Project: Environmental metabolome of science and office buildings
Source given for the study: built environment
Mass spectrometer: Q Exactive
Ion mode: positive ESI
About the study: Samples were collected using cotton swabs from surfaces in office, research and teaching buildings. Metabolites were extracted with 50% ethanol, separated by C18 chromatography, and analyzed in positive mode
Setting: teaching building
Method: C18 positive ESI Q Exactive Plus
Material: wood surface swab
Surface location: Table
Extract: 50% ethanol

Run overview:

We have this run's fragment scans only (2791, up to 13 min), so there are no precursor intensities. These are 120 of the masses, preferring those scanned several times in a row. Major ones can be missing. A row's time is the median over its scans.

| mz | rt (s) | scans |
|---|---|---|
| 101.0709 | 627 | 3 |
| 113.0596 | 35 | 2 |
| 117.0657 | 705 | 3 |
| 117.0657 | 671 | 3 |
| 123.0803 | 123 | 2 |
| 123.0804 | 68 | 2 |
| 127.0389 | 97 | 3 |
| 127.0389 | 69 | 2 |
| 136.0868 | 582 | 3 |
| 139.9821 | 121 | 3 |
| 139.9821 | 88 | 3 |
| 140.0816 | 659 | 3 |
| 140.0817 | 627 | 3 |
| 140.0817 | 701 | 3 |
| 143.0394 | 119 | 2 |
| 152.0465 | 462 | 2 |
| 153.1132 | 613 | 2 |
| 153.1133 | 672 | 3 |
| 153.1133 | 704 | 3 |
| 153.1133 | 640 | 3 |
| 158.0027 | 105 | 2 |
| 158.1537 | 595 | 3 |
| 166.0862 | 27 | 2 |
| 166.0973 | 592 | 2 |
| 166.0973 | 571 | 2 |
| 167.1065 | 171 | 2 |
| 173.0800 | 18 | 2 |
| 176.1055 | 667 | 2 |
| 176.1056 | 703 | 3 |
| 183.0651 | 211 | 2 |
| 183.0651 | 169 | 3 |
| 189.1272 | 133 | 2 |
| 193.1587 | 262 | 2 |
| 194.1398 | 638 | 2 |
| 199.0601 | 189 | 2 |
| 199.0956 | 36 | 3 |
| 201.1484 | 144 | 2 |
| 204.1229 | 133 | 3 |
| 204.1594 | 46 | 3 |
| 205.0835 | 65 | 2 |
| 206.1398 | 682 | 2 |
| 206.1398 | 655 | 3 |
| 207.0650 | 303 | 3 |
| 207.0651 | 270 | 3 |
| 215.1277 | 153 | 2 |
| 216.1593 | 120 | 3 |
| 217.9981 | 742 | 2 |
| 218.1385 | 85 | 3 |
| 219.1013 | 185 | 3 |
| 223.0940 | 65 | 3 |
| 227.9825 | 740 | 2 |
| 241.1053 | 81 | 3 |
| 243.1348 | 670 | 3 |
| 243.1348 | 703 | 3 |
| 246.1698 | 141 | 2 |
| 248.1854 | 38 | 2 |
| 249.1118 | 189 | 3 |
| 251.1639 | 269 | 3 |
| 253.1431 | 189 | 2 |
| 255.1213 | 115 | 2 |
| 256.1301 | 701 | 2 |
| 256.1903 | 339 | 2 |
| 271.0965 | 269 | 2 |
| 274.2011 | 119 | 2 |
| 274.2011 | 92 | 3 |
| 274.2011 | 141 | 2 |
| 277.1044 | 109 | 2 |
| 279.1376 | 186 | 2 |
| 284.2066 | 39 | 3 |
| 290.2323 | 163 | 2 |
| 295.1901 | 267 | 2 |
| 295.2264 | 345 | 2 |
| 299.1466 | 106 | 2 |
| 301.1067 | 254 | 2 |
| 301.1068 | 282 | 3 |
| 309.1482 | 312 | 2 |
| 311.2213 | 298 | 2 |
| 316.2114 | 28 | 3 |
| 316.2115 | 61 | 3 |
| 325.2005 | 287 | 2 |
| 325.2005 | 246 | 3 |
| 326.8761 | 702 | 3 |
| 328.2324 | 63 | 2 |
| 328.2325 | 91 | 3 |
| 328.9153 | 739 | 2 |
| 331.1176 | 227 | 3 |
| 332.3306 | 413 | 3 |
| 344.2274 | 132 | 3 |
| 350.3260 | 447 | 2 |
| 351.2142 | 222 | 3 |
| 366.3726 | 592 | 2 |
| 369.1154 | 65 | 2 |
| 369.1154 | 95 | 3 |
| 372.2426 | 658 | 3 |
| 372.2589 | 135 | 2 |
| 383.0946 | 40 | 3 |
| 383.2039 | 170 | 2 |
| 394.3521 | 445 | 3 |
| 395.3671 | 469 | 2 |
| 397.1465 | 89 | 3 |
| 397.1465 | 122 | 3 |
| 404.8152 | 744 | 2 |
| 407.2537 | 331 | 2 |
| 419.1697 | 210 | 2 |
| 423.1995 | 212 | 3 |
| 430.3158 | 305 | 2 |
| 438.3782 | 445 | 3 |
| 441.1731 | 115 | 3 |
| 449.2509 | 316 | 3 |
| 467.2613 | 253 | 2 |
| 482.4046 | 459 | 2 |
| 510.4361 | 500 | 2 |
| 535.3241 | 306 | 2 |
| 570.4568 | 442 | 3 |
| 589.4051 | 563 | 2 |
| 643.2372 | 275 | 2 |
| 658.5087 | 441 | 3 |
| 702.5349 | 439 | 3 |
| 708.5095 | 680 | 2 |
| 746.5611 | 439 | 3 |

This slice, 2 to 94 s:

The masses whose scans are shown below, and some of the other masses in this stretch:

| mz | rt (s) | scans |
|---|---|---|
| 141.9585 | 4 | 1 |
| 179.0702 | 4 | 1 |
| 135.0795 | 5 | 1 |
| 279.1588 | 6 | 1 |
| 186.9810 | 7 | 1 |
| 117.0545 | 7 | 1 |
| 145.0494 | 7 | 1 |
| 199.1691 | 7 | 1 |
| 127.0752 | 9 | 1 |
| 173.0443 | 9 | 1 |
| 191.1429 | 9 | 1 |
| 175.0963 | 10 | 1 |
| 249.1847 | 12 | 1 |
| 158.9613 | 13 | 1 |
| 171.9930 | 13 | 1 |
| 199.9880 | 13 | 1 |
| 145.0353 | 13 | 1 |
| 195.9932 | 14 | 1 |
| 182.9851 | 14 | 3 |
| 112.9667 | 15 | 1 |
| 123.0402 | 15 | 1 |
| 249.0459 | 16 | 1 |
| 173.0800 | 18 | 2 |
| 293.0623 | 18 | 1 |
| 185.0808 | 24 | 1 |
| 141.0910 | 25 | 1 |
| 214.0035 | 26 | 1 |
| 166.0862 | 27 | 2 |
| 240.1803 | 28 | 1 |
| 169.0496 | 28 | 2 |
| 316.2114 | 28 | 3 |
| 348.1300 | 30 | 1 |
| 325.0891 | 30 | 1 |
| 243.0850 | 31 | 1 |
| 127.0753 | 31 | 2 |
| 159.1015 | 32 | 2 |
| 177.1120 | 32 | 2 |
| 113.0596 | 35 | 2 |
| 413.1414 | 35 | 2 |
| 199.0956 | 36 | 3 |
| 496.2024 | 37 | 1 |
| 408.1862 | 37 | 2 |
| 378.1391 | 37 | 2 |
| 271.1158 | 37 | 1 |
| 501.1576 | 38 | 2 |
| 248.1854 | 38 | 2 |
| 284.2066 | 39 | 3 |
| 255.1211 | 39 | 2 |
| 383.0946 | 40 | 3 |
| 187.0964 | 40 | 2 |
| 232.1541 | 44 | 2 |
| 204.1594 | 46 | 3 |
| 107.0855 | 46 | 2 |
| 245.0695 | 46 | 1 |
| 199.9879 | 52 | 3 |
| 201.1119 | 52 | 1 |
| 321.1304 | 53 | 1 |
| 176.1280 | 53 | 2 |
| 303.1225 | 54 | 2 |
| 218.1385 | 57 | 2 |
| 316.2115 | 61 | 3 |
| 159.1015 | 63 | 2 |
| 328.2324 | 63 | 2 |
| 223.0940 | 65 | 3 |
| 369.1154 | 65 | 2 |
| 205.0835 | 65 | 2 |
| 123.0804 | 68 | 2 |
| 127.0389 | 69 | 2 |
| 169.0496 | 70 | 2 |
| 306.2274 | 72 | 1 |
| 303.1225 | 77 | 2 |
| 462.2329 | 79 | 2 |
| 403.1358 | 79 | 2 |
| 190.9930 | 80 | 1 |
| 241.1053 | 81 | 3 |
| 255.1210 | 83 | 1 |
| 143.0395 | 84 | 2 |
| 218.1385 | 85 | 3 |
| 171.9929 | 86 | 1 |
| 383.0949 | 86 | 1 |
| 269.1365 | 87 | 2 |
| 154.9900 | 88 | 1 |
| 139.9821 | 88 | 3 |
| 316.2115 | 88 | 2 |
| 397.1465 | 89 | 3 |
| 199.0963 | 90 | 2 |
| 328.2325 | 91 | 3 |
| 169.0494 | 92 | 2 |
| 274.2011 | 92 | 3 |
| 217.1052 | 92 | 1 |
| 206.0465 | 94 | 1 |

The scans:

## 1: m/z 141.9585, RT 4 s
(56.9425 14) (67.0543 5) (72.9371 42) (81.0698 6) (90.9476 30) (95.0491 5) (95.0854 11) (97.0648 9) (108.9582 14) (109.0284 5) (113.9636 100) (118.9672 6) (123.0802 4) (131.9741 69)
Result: Reads as inorganic or metal-containing ion.

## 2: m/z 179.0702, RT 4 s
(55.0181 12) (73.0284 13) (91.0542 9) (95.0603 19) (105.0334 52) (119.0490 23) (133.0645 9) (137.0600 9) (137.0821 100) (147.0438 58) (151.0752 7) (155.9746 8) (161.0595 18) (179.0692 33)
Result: Ion formula C10H11O3+; adduct and structure open.
Assigned peaks: 55.0181 C3H3O+ | 73.0284 C3H5O2+ | 91.0542 C7H7+ | 105.0334 C7H5O+ | 119.0490 C8H7O+ | 133.0645 C9H9O+ | 137.0600 C8H9O2+ | 147.0438 C9H7O2+ | 151.0752 C9H11O2+ | 161.0595 C10H9O2+ | 179.0692 C10H11O3+ (precursor)

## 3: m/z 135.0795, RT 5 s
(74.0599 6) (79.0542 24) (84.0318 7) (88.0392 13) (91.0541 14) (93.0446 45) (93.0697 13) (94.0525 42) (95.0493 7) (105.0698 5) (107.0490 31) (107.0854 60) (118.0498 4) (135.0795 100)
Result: Losses from the precursor: CO to 107.0854, C2H4 to 107.0490, C2H2O to 93.0697. Small ions: 107.0854 C8H11+, 107.0490 C7H7O+, 105.0698 C8H9+, 95.0493 C6H7O+, 93.0697 C7H9+, 93.0446 C5H5N2+, 91.0541 C7H7+, 79.0542 C6H7+. Formula: undetermined. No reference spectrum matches.

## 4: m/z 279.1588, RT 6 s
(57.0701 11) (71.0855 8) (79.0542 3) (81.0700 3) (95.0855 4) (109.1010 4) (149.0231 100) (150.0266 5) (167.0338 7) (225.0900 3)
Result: Tentatively MEHP, CCCCC(CC)COC(=O)c1ccccc1C(=O)O (C16H22O4, [M+H]+). Class: Benzene and substituted derivatives.
Assigned peaks: 57.0701 C4H9+ | 71.0855 C5H11+ | 95.0855 C7H11+ | 149.0231 C8H5O3+ | 167.0338 C8H7O4+
Ranked candidates for C16H22O4 [M+H]+: MEHP, CCCCC(CC)COC(=O)c1ccccc1C(=O)O, p=64% | Octyl hydrogen phthalate, CCCCCCCCOC(=O)c1ccccc1C(=O)O, p=4% | not listed, p=32%

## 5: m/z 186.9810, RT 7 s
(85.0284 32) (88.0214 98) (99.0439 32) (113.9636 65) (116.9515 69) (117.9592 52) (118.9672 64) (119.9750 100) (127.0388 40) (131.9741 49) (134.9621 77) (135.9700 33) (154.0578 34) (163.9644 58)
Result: Reads as inorganic or metal-containing ion. A better scan would help confirm this.

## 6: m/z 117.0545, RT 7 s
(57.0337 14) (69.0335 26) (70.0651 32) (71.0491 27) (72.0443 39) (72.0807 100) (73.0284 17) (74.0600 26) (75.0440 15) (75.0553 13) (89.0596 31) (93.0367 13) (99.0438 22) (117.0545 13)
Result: Losses from the precursor: H2O to 99.0438, CO to 89.0596, C2H2O to 75.0440, CH2O2 to 71.0491. Small ions: 99.0438 C5H7O2+, 89.0596 C4H9O2+, 75.0553 C2H7N2O+, 75.0440 C3H7O2+, 73.0284 C3H5O2+, 72.0443 C3H6NO+, 71.0491 C4H7O+, 69.0335 C4H5O+, 57.0337 C3H5O+. Formula: undetermined. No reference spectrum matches.

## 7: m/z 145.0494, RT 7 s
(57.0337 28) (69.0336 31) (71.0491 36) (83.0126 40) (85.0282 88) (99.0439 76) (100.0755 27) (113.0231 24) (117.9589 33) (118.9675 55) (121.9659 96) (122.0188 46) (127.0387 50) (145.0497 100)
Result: Ion formula C6H9O4+; adduct and structure open.
Assigned peaks: 57.0337 C3H5O+ | 69.0336 C4H5O+ | 71.0491 C4H7O+ | 83.0126 C4H3O2+ | 85.0282 C4H5O2+ | 99.0439 C5H7O2+ | 113.0231 C5H5O3+ | 127.0387 C6H7O3+ | 145.0497 C6H9O4+ (precursor)

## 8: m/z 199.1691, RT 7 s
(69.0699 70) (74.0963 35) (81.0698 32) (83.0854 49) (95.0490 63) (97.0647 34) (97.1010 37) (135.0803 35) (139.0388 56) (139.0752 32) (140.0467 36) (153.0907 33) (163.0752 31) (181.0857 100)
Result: Likely formula C12H22O2 ([M+H]+, ion C12H23O2+).
Assigned peaks: 69.0699 C5H9+ | 81.0698 C6H9+ | 83.0854 C6H11+ | 95.0490 C6H7O+ | 97.0647 C6H9O+ | 97.1010 C7H13+
Ranked candidates for C12H22O2 [M+H]+: 5-Dodecanolide, CCCCCCCC1CCCC(=O)O1, p=14% | 3Z-Decenyl acetate, CCCCCCC=CCCOC(C)=O, p=4% | not listed, p=82%

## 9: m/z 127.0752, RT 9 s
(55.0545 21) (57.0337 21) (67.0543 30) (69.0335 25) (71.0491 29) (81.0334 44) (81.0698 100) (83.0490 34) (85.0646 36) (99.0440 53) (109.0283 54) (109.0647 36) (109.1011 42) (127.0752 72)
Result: Likely formula C7H10O2 ([M+H]+, ion C7H11O2+).
Assigned peaks: 55.0545 C4H7+ | 57.0337 C3H5O+ | 67.0543 C5H7+ | 69.0335 C4H5O+ | 71.0491 C4H7O+ | 81.0334 C5H5O+ | 81.0698 C6H9+ | 83.0490 C5H7O+ | 85.0646 C5H9O+ | 99.0440 C5H7O2+ | 109.0647 C7H9O+ | 127.0752 C7H11O2+ (precursor)

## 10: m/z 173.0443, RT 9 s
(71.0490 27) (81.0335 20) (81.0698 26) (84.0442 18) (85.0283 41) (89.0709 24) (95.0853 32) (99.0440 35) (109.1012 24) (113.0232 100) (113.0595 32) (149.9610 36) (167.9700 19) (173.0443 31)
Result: Tentative composition C7H9O5+.
Assigned peaks: 71.0490 C4H7O+ | 81.0335 C5H5O+ | 85.0283 C4H5O2+ | 99.0440 C5H7O2+ | 113.0232 C5H5O3+ | 173.0443 C7H9O5+ (precursor)

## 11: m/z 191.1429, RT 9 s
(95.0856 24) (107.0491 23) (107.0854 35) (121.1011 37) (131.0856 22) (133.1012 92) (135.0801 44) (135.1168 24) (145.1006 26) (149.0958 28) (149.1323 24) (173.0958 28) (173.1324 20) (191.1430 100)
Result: Ion formula C13H19O+; adduct and structure open. A better scan would help confirm this.
Assigned peaks: 95.0856 C7H11+ | 107.0491 C7H7O+ | 107.0854 C8H11+ | 121.1011 C9H13+ | 131.0856 C10H11+ | 133.1012 C10H13+ | 135.0801 C9H11O+ | 135.1168 C10H15+ | 145.1006 C11H13+ | 149.0958 C10H13O+ | 149.1323 C11H17+ | 173.1324 C13H17+ | 191.1430 C13H19O+ (precursor)
Ranked candidates for C13H20O2 [M+H-H2O]+: CC(=O)C=CC12OC1(C)CCCC2(C)C, p=15% | CC(=O)C=CC1C(C)=CC(O)CC1(C)C, p=6% | not listed, p=79%

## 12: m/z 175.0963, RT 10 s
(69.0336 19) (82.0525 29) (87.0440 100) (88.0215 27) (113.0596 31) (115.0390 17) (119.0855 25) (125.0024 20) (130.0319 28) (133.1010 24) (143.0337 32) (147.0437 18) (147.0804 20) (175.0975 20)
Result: Tentative composition C8H15O4+.

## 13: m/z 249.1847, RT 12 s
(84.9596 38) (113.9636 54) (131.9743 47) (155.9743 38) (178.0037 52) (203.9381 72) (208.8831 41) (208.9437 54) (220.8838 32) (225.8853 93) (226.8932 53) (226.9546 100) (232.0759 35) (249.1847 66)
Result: Tentative composition C16H25O2+. A better scan would help confirm this. Much of the strong signal is not assigned to this ion.

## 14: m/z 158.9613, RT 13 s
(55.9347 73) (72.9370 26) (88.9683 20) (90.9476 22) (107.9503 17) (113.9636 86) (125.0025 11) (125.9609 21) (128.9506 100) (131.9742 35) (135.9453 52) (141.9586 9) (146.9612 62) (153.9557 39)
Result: Reads as salt cluster ion.

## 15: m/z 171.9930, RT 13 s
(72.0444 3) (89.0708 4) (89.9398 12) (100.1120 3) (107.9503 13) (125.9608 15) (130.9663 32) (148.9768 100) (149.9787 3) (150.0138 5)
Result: Reads as inorganic or metal-containing ion.

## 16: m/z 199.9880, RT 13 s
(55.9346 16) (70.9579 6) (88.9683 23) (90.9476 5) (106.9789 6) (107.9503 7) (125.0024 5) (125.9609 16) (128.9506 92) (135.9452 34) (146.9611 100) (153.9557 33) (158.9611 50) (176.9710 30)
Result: Reads as inorganic or metal-containing ion.

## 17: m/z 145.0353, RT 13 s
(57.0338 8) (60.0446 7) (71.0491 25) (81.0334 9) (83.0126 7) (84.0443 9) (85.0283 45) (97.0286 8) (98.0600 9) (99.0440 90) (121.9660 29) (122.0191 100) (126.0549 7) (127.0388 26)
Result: Small ions: 99.0440 C5H7O2+, 97.0286 C5H5O2+, 85.0283 C4H5O2+, 84.0443 C4H6NO+, 83.0126 C4H3O2+, 81.0334 C5H5O+, 71.0491 C4H7O+. Formula: undetermined. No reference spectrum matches.

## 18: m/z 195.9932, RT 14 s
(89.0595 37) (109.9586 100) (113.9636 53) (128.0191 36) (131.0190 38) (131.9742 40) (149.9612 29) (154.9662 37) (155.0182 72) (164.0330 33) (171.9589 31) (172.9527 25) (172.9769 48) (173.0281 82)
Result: Reads as iron adduct ion (FeC6H8N2O2+). A better scan would help confirm this.

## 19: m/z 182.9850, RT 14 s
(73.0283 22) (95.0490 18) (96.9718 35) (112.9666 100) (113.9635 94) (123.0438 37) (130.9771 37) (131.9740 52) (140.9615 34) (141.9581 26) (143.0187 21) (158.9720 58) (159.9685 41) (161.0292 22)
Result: Reads as inorganic or metal-containing ion.

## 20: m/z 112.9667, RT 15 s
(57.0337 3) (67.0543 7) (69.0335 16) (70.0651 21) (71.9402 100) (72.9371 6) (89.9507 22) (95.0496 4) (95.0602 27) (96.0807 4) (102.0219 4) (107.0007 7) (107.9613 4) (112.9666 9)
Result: Formula: undetermined. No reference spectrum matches.

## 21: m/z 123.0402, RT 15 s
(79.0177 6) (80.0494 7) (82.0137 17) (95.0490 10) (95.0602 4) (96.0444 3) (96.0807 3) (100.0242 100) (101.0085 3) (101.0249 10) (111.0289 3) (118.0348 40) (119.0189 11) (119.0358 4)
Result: Reads as magnesium adduct ion (MgC4H7N2O+).

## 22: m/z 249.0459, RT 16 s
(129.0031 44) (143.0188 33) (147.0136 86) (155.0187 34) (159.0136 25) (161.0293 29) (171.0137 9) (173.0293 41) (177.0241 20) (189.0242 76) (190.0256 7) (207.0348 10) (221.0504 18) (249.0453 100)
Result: Losses from the precursor: CO to 221.0504, C2H2O to 207.0348, C2H4O2 to 189.0242. Formula: undetermined. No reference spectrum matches.

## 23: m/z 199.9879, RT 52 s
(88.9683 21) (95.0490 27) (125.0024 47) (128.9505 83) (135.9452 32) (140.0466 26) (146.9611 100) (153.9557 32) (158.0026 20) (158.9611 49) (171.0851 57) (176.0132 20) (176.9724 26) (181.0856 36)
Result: Reads as iron adduct ion (FeC5H8N2O3+).

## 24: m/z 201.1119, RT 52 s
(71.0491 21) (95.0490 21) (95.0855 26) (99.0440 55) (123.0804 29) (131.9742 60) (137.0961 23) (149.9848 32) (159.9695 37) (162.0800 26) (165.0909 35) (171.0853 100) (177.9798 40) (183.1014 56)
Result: Likely formula C10H16O4 ([M+H]+, ion C10H17O4+).
Assigned peaks: 71.0491 C4H7O+ | 95.0490 C6H7O+ | 95.0855 C7H11+ | 99.0440 C5H7O2+ | 123.0804 C8H11O+ | 137.0961 C9H13O+ | 165.0909 C10H13O2+ | 183.1014 C10H15O3+

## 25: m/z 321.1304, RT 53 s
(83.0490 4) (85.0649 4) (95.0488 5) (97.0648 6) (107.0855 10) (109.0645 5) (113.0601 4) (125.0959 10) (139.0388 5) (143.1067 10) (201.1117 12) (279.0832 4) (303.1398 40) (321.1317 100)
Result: Tentative composition C15H22NaO6+. A better scan would help confirm this.
Assigned peaks: 83.0490 C5H7O+ | 85.0649 C5H9O+ | 95.0488 C6H7O+ | 97.0648 C6H9O+ | 107.0855 C8H11+ | 109.0645 C7H9O+ | 113.0601 C6H9O2+ | 139.0388 C7H7O3+ | 143.1067 C8H15O2+ | 201.1117 C10H17O4+ | 279.0832 C12H16NaO6+ | 321.1317 C15H22NaO6+ (precursor)

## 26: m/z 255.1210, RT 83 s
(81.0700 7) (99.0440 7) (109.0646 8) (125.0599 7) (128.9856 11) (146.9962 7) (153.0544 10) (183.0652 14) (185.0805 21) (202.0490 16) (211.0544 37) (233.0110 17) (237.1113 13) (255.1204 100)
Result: Losses from the precursor: H2O to 237.1113. Small ions: 153.0544 C8H9O3+, 125.0599 C7H9O2+, 109.0646 C7H9O+, 99.0440 C5H7O2+, 81.0700 C6H9+. Formula: undetermined. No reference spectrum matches.

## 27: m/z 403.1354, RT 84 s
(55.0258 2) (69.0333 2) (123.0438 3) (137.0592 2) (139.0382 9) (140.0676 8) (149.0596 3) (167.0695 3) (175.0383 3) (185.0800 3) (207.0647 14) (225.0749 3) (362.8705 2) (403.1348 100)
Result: Tentative composition C19H24NaO8+. A better scan would help confirm this.
Assigned peaks: 69.0333 C4H5O+ | 123.0438 C7H7O2+ | 137.0592 C8H9O2+ | 139.0382 C7H7O3+ | 149.0596 C9H9O2+ | 167.0695 C9H11O3+ | 175.0383 C10H7O3+ | 185.0800 C9H13O4+ | 207.0647 C11H11O4+ | 225.0749 C11H13O5+ | 403.1348 C19H24NaO8+ (precursor)

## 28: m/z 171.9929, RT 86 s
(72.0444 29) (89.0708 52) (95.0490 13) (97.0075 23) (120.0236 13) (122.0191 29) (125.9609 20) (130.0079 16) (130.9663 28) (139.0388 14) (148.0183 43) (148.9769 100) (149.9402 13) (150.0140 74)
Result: Reads as iron adduct ion (FeC4H8N2O2+). A better scan would help confirm this.

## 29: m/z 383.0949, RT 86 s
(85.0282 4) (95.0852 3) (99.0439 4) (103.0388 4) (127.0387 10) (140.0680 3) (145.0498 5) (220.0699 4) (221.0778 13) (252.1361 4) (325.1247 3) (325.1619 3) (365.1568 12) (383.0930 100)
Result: Tentative composition C15H20NaO10+. A better scan would help confirm this.
Assigned peaks: 85.0282 C4H5O2+ | 95.0852 C7H11+ | 99.0439 C5H7O2+ | 103.0388 C4H7O3+ | 127.0387 C6H7O3+ | 145.0498 C6H9O4+ | 220.0699 C10H13NaO4+• | 221.0778 C10H14NaO4+ | 383.0930 C15H20NaO10+ (precursor)

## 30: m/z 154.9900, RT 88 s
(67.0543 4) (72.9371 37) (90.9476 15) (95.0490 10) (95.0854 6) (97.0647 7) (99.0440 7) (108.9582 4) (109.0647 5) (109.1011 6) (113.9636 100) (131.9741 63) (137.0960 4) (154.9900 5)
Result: Reads as inorganic or metal-containing ion.

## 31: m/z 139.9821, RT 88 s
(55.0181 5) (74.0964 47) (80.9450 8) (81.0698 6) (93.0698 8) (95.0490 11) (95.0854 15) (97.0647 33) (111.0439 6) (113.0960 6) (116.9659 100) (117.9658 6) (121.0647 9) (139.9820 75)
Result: Formula: undetermined. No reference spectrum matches.

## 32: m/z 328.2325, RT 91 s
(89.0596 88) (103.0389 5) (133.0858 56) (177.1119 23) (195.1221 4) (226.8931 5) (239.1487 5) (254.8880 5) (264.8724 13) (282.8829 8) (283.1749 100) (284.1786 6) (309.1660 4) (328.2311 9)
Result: Tentatively CCOCCOCCOCCOCCOCCOCCO (C14H30O7, [M+NH4]+). Class: Organooxygen compounds.
Assigned peaks: 89.0596 C4H9O2+ | 103.0389 C4H7O3+ | 133.0858 C6H13O3+ | 177.1119 C8H17O4+ | 239.1487 C10H23O6+ | 283.1749 C12H27O7+ | 328.2311 C14H34NO7+ (precursor)
Ranked candidates for C14H30O7 [M+NH4]+: CCOCCOCCOCCOCCOCCOCCO, p=61% | not listed, p=39%

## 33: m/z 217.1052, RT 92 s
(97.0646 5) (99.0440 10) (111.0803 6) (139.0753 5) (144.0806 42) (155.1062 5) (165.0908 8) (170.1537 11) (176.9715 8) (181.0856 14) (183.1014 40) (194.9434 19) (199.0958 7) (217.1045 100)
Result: Losses from the precursor: H2O to 199.0958. Small ions: 165.0908 C10H13O2+, 155.1062 C9H15O2+, 139.0753 C8H11O2+, 111.0803 C7H11O+, 99.0440 C5H7O2+, 97.0646 C6H9O+. Formula: undetermined. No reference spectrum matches.

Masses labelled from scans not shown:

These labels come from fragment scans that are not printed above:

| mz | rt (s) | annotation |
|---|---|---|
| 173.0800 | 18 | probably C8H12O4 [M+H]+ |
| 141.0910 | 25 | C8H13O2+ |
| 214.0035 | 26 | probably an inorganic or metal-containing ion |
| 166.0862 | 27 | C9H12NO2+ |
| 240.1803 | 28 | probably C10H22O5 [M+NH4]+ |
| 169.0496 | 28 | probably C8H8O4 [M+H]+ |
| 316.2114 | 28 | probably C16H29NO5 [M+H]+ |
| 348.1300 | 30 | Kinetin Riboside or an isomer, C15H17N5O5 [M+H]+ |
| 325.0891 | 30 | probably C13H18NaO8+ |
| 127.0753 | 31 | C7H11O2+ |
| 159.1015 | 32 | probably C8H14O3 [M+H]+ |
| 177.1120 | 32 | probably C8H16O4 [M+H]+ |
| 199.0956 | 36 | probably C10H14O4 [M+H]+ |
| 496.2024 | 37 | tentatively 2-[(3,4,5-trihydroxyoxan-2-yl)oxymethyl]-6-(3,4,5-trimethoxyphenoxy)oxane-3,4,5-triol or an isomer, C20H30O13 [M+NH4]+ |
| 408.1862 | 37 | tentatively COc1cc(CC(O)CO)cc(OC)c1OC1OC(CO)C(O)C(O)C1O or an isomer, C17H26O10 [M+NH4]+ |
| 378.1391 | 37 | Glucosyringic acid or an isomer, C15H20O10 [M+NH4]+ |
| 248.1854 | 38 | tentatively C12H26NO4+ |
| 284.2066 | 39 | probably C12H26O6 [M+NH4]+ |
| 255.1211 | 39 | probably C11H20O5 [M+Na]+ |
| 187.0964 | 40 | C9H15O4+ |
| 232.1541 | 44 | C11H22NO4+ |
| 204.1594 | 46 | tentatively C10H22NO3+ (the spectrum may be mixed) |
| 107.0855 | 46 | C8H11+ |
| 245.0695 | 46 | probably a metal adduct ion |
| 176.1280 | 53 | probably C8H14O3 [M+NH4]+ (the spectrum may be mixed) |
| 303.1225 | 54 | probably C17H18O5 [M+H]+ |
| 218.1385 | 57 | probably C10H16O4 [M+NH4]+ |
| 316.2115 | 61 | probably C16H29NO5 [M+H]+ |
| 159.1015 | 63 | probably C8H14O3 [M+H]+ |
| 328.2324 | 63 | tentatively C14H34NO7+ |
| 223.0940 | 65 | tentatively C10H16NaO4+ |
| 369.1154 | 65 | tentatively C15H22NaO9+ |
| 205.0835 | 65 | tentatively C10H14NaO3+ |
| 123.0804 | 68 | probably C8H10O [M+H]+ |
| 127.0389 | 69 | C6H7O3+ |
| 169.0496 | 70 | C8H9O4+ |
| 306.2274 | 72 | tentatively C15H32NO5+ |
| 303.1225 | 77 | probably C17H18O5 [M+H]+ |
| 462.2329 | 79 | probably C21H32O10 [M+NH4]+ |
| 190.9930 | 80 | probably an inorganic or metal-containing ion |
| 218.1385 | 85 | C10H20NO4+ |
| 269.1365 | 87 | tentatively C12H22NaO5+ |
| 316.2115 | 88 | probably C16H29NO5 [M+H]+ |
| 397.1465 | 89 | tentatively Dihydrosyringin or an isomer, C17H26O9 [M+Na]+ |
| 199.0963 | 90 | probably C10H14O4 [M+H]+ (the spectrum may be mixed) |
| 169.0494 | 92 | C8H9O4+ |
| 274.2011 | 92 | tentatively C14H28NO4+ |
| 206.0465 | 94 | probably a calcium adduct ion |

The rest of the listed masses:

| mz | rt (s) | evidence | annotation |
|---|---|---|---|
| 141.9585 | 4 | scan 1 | probably an inorganic or metal-containing ion |
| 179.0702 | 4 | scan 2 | C10H11O3+ |
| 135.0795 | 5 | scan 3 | unlabelled |
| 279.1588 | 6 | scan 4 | tentatively MEHP, C16H22O4 [M+H]+, usually a lab contaminant |
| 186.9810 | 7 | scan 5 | probably an inorganic or metal-containing ion |
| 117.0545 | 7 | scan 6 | unlabelled |
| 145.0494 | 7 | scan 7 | C6H9O4+ |
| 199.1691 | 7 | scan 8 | probably C12H22O2 [M+H]+ |
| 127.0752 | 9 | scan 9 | probably C7H10O2 [M+H]+ |
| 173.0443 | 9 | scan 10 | tentatively C7H9O5+ |
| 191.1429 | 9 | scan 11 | probably C13H19O+ |
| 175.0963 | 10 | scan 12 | tentatively C8H15O4+ |
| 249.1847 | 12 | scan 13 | tentatively C16H25O2+ (the spectrum may be mixed) |
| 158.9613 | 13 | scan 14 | probably a salt cluster ion |
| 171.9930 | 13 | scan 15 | probably an inorganic or metal-containing ion |
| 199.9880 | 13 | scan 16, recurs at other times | probably an inorganic or metal-containing ion (perhaps background, or a peak's tail) |
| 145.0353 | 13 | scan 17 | unlabelled |
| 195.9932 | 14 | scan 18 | probably an iron adduct ion |
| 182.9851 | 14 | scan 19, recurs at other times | probably an inorganic or metal-containing ion (perhaps background, or a peak's tail) |
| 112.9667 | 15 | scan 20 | unlabelled |
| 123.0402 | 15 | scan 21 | probably a magnesium adduct ion |
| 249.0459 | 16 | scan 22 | unlabelled |
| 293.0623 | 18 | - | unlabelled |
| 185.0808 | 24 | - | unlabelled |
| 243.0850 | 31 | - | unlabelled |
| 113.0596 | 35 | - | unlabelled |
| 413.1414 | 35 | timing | probably [M+Na]+ of the molecule that gives 408.1862 (tentatively COc1cc(CC(O)CO)cc(OC)c1OC1OC(CO)C(O)C(O)C1O or an isomer) |
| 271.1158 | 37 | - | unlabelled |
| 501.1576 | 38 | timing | probably [M+Na]+ of the molecule that gives 496.2024 (C20H30O13) |
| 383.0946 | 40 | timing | probably [M+Na]+ of the molecule that gives 378.1391 (Glucosyringic acid or an isomer) |
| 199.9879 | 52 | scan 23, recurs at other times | probably an iron adduct ion (perhaps background, or a peak's tail) |
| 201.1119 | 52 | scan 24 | probably C10H16O4 [M+H]+ |
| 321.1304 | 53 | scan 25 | tentatively C15H22NaO6+ |
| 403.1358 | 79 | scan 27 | tentatively C19H24NaO8+ |
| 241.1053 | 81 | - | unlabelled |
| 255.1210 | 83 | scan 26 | unlabelled |
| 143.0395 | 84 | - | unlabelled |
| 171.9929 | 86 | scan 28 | probably an iron adduct ion |
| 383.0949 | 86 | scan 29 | tentatively C15H20NaO10+ |
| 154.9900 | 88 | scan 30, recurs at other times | probably an inorganic or metal-containing ion (perhaps background, or a peak's tail) |
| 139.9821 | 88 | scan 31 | unlabelled |
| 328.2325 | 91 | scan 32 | tentatively CCOCCOCCOCCOCCOCCOCCO, C14H30O7 [M+NH4]+, usually a lab contaminant |
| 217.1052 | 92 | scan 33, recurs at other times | unlabelled (perhaps background, or a peak's tail) |

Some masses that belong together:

- At 37 s, 2 masses probably come from one molecule, tentatively 2-[(3,4,5-trihydroxyoxan-2-yl)oxymethyl]-6-(3,4,5-trimethoxyphenoxy)oxane-3,4,5-triol or an isomer (C20H30O13): 496.2024 [M+NH4]+ and 501.1576 [M+Na]+.
- At 37 s, 2 masses probably come from one molecule, tentatively COc1cc(CC(O)CO)cc(OC)c1OC1OC(CO)C(O)C(O)C1O or an isomer (C17H26O10): 408.1862 [M+NH4]+ and 413.1414 [M+Na]+.
- At 37 s, 2 masses probably come from one molecule, Glucosyringic acid or an isomer (C15H20O10): 378.1391 [M+NH4]+ and 383.0946 [M+Na]+.